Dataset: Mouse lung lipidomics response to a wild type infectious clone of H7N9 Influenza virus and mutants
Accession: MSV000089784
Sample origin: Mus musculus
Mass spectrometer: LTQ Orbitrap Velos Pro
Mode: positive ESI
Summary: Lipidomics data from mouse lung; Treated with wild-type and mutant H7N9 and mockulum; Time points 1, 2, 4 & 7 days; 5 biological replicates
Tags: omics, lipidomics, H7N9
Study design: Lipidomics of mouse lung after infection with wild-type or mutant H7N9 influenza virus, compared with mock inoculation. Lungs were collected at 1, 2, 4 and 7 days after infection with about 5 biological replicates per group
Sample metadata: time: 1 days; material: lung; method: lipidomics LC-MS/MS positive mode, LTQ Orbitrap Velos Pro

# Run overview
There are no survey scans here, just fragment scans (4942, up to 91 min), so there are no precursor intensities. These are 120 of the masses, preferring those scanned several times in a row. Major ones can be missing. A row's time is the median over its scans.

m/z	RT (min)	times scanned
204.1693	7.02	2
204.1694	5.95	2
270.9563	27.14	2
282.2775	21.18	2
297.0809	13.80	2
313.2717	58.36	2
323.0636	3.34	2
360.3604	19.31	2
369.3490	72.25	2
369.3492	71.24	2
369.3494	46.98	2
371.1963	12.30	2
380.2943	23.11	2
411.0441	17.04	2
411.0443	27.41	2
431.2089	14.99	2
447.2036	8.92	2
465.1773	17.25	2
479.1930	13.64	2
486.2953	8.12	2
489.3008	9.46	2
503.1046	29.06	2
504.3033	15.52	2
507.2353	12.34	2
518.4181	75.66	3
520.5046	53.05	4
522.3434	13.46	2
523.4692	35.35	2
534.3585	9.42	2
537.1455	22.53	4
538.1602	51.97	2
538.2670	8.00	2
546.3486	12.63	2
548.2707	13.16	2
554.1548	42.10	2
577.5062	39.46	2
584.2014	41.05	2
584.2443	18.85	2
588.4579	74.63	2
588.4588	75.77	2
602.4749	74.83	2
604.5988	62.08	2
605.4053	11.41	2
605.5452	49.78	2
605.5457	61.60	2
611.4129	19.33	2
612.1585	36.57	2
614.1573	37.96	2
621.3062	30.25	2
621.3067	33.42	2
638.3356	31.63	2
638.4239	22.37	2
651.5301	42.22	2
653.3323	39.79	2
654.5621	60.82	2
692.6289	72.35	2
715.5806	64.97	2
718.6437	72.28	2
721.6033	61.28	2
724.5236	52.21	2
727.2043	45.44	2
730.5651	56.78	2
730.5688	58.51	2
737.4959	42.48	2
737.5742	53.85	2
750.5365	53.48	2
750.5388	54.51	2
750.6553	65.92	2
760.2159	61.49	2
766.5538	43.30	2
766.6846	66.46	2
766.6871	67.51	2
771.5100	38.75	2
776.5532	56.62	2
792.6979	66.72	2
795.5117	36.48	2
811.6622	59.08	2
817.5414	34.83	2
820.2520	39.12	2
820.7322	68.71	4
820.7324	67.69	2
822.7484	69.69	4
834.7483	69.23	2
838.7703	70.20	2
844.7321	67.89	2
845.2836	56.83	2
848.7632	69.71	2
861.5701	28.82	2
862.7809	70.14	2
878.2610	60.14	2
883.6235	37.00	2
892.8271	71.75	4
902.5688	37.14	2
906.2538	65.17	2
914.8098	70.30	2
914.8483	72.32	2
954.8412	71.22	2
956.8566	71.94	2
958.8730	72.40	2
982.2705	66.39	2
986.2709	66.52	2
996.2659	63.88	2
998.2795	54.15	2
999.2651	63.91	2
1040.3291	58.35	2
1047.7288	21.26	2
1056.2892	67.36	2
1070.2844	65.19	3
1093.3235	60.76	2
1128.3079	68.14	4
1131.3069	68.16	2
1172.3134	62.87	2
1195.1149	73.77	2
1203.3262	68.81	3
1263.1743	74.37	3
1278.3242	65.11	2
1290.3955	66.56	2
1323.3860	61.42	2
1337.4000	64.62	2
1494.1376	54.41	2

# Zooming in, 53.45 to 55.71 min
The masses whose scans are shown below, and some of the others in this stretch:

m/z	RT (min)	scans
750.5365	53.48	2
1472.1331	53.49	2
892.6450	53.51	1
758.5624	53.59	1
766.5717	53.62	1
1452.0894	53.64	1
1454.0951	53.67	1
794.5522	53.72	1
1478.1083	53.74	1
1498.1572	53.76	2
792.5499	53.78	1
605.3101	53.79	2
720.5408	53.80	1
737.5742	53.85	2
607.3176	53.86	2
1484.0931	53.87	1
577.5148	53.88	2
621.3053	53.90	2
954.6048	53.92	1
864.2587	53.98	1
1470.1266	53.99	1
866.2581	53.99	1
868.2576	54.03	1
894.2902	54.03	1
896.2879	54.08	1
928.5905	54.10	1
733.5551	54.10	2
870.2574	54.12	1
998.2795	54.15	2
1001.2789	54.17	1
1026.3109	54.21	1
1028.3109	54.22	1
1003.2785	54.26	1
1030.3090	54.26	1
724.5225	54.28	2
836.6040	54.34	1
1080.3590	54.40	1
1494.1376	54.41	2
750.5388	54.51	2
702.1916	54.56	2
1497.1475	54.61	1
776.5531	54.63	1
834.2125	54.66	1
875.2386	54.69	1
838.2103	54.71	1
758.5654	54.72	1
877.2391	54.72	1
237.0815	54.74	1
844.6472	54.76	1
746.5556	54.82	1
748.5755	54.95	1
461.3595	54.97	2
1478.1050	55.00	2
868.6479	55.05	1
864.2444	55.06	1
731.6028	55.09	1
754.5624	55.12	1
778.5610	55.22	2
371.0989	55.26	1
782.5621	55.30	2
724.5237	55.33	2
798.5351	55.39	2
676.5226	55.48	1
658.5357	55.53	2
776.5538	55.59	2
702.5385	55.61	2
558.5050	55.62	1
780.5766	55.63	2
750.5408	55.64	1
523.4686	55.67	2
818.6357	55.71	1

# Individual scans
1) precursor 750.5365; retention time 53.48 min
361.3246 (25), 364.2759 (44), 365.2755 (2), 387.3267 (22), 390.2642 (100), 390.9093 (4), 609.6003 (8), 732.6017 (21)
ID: The ion is C43H77NO7P+. This scan alone may not settle the call.

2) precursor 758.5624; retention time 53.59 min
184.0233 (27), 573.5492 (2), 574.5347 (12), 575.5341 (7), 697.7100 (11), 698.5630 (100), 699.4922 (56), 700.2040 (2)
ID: Best ion formula, uncertain: C42H81NO8P+. This ion alone may not settle the call.

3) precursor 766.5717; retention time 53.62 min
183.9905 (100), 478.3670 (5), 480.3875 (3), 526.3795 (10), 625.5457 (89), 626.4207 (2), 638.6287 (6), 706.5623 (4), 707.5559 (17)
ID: Best ion formula, uncertain: C44H81NO7P+. Confidence 0.77. Class: Glycerophospholipids.
Peak assignments: 707.5559: C42H78NO5P+•; 183.9905: C7H5O4P+•

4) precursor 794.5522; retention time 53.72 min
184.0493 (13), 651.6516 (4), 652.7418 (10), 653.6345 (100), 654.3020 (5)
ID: Best ion formula, uncertain: C45H79NO8P+. The selected precursor is its M+2 isotope peak.

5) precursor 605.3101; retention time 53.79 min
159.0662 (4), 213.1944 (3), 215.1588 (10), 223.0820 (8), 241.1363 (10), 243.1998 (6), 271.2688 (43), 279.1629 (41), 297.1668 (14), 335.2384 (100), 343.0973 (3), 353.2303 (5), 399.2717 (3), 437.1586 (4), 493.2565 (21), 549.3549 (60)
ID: The ion is C33H51O6P2+. This scan alone may not settle the call.

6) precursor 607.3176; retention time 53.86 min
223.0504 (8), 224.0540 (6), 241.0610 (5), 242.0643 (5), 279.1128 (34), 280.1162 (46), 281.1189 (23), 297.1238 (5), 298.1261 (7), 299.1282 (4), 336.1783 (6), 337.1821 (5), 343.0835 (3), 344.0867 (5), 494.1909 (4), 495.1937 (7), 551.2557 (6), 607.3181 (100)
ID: Best ion formula, uncertain: C33H51O6P2+. The selected precursor is its M+2 isotope peak.

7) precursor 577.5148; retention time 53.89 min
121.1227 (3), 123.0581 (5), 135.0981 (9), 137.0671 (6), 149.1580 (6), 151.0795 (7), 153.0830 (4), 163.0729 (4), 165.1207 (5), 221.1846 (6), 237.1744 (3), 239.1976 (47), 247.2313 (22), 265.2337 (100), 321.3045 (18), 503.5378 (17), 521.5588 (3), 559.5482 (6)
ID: The ion is C37H69O4+. This scan alone may not settle the call.

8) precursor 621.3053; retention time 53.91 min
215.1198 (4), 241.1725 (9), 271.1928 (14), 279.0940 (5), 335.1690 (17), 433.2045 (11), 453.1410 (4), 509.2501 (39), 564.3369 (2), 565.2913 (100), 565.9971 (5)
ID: The ion is C33H51O7P2+. This scan alone may not settle the call.

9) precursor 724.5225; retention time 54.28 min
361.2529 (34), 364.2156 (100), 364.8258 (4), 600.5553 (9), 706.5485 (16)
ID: The ion is C41H75NO7P+. Confidence 0.98. Class: Glycerophospholipids. This scan alone may not settle the call.

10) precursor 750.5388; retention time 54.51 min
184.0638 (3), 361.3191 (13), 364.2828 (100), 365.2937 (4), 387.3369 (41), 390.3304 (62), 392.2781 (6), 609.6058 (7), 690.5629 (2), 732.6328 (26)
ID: The ion is C43H77NO7P+. This scan alone may not settle the call. Confidence 0.97.
Peak assignments: 392.2781: C23H38NO4+; 364.2828: C22H38NO3+

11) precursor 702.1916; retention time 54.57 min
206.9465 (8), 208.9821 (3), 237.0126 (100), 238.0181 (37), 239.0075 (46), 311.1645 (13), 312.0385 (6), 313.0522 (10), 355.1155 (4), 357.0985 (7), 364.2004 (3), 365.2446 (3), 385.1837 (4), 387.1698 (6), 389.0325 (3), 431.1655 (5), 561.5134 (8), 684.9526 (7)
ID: Ranked ion formulas (unconfirmed): C32H38N3O11P2+, score 0.09. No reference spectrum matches.

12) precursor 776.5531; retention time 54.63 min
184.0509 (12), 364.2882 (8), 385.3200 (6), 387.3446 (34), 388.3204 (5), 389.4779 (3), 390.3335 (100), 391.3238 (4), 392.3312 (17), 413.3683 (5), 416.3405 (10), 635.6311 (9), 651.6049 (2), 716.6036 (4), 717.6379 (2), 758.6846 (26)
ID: Likely the lipid PE 40:5 (C45H80NO8P, [M+H-H2O]+). Confidence 0.73.
Peak assignments: 390.3335: C25H44NO2+; 388.3204: C25H42NO2+; 387.3446: C23H47O4+

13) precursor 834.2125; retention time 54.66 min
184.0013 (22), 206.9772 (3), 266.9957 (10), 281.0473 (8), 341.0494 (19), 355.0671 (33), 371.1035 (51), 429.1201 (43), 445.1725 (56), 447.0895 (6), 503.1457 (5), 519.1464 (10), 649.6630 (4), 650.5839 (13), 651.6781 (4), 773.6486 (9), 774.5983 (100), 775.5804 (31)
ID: Reads as siloxane background ion. This scan alone may not settle the call. Confidence 0.91.

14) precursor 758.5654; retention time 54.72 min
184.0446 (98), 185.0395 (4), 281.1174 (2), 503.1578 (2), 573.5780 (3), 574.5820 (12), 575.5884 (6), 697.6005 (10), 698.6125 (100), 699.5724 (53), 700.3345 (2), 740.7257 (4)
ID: Best ion formula, uncertain: C42H81NO8P+.

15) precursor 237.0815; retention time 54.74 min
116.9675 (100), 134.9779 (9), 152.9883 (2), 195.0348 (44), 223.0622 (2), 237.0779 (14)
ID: Reads as inorganic or metal-containing ion. Confidence 0.93.

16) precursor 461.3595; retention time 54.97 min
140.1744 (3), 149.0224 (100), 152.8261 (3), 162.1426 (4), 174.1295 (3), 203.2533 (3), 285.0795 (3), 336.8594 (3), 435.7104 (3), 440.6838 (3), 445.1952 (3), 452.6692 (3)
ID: Best ion formula, uncertain: C29H49O4+. Confidence 0.76. Class: Benzene and substituted derivatives.
Possible structures for C29H48O4 [M+H]+ (probability): 1-O-decyl 2-O-undecyl benzene-1,2-dicarboxylate, CCCCCCCCCCCOC(=O)c1ccccc1C(=O)OCCCCCCCCCC: 13%; 1-O-decyl 2-O-(9-methyldecyl) benzene-1,2-dicarboxylate, CCCCCCCCCCOC(=O)c1ccccc1C(=O)OCCCCCCCCC(C)C: 6%; CCCCCCCCCCCCCCOC(=O)c1ccccc1C(=O)OC(C)CCC(C)C: 4%; 2-O-(8-methylnonyl) 1-O-undecyl benzene-1,2-dicarboxylate, CCCCCCCCCCCOC(=O)c1ccccc1C(=O)OCCCCCCCC(C)C: 4%; other: 73%
Peak assignments: 149.0224: C8H5O3+

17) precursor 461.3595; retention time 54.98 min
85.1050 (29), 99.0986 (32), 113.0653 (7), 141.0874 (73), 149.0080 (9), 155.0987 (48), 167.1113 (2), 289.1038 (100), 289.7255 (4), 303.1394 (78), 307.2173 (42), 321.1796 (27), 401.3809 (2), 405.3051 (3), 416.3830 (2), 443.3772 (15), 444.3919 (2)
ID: Best ion formula, uncertain: C29H49O4+. This scan alone may not settle the call. Much of the strong signal is not assigned to this ion.

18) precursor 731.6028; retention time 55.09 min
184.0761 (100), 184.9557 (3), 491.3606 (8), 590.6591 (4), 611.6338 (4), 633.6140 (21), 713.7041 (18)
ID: Best ion formula, uncertain: C41H84N2O6P+. This scan alone may not settle the call. Confidence 0.80.
Peak assignments: 491.3606: C25H52N2O5P+

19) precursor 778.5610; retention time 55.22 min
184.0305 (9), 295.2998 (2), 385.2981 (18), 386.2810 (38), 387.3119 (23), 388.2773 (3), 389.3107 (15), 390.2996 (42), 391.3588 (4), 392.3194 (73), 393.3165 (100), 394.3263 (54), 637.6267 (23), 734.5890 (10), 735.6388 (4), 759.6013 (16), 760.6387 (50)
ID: Best ion formula, uncertain: C45H79NO7P+. The selected precursor is its M+2 isotope peak.

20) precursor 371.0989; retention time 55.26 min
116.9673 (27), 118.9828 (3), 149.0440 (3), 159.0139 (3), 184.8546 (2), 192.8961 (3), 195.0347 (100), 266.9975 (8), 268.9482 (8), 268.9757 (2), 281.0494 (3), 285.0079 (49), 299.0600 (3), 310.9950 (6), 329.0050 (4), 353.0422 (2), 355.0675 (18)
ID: Reads as siloxane background ion. Confidence 0.95.

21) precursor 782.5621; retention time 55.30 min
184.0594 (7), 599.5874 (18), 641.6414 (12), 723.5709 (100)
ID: The ion is C42H82NNaO8P+. This scan alone may not settle the call.

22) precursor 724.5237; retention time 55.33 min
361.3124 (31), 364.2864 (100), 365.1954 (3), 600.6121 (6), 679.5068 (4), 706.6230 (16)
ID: The ion is C41H75NO7P+. Confidence 0.98. Class: Glycerophospholipids. This scan alone may not settle the call.

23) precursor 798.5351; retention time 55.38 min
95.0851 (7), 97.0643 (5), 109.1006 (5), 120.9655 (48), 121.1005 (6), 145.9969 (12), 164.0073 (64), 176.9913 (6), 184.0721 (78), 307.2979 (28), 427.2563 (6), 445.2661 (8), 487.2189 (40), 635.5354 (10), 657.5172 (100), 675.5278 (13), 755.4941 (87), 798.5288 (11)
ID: The ion is C45H78NNaO7P+. Confidence 0.92.
Peak assignments: 798.5288: precursor; 755.4941: C43H73NaO7P+ (loss of C2H5N); 487.2189: C25H37NaO6P+; 445.2661: C21H43NaO6P+; 427.2563: C21H41NaO5P+; 307.2979: C21H39O+; 176.9913: C3H7NaO5P+; 164.0073: C2H8NNaO4P+; 145.9969: C2H6NNaO3P+; 121.1005: C9H13+; 109.1006: C8H13+; 97.0643: C6H9O+; 95.0851: C7H11+

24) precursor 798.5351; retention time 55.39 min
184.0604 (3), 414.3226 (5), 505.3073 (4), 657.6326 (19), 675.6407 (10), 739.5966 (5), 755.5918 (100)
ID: The ion is C45H78NNaO7P+. This scan alone may not settle the call. Much of the strong signal is not assigned to this ion.

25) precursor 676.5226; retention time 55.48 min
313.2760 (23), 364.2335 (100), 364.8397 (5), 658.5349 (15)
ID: The ion is C37H75NO7P+. This scan alone may not settle the call.

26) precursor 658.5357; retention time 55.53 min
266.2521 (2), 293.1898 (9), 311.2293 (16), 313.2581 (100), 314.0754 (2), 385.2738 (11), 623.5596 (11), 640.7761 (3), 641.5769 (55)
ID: The ion is C41H72NO5+. This scan alone may not settle the call.

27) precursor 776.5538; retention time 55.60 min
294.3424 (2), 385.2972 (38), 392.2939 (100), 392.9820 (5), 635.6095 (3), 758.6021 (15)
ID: The ion is C45H79NO7P+. Confidence 0.96. Class: Glycerophospholipids. This scan alone may not settle the call.
Peak assignments: 392.2939: C27H38NO+; 385.2972: C25H39NO2+•

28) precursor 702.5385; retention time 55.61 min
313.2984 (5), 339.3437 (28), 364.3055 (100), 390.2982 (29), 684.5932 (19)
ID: Best ion formula, uncertain: C39H77NO7P+. This scan alone may not settle the call.

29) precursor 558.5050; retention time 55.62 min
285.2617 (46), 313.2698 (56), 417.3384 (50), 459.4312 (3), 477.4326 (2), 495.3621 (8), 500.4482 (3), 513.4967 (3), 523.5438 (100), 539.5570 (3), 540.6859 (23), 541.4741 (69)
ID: Best ion formula, uncertain: C33H68NO5+. Much of the strong signal is not assigned to this ion.

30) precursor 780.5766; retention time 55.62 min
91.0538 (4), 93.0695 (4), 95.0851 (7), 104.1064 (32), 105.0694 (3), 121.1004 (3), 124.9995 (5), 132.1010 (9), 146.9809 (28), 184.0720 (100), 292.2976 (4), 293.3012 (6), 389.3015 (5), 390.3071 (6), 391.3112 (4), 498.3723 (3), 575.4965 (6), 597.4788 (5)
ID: Low-mass fragments fit 104.1064 C5H14NO+, 95.0851 C7H11+. Possible markers: 104.1064 (choline). No formula scored well. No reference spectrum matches.

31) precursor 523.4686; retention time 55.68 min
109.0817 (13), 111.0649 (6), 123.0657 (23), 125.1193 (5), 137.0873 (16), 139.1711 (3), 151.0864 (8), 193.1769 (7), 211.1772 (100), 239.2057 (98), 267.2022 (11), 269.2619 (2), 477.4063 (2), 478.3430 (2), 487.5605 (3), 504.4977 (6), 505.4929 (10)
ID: The ion is C33H63O4+. This scan alone may not settle the call.

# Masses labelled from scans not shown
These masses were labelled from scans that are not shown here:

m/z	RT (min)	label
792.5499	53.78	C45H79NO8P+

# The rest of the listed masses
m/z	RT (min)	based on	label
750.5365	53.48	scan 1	probably C43H77NO7P+
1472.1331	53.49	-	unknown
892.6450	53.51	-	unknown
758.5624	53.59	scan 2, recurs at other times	tentatively C42H81NO8P+ (perhaps background, or a peak's tail)
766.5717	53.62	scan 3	tentatively C44H81NO7P+
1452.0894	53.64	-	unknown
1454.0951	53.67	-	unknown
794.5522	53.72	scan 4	perhaps an isotope peak of C45H79NO8P+
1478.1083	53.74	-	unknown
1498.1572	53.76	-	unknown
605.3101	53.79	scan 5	probably C33H51O6P2+
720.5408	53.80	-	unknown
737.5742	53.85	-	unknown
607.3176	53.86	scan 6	perhaps an isotope peak of C33H51O6P2+
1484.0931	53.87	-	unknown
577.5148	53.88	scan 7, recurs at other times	probably C37H69O4+ (perhaps background, or a peak's tail)
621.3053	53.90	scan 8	probably C33H51O7P2+
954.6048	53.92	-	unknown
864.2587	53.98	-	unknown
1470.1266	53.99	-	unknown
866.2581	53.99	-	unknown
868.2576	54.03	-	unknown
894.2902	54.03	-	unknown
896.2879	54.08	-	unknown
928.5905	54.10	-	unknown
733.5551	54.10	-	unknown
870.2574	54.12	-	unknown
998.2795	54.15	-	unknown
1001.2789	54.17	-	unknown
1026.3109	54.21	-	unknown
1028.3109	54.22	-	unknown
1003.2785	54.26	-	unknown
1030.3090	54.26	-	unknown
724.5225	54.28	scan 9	probably C41H75NO7P+
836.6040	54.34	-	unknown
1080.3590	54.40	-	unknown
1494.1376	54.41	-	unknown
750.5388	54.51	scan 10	probably C43H77NO7P+
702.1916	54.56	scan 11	unknown
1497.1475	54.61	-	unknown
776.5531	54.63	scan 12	likely PE 40:5, C45H80NO8P [M+H-H2O]+
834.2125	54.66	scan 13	probably a siloxane background ion
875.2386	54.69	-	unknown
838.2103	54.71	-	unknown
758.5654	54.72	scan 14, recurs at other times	tentatively C42H81NO8P+ (perhaps background, or a peak's tail)
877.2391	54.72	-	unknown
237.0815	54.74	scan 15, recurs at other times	probably an inorganic or metal-containing ion (perhaps background, or a peak's tail)
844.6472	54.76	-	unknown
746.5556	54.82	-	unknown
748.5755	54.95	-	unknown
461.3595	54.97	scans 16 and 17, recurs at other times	tentatively C29H49O4+ (perhaps background, or a peak's tail)
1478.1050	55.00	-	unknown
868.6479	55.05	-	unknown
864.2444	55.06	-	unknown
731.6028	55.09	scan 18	tentatively C41H84N2O6P+
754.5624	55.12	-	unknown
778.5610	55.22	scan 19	perhaps an isotope peak of C45H79NO7P+
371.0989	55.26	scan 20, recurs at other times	probably a siloxane background ion (perhaps background, or a peak's tail)
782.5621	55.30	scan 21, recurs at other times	probably C42H82NNaO8P+ (perhaps background, or a peak's tail)
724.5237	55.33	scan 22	probably C41H75NO7P+
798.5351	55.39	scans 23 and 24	C45H78NNaO7P+
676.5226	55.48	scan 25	probably C37H75NO7P+
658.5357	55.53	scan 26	probably C41H72NO5+
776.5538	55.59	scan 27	probably C45H79NO7P+
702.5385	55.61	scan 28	tentatively C39H77NO7P+
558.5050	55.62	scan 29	tentatively C33H68NO5+ (the spectrum may be mixed)
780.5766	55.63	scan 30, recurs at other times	unknown (perhaps background, or a peak's tail)
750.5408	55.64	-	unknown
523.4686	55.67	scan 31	probably C33H63O4+
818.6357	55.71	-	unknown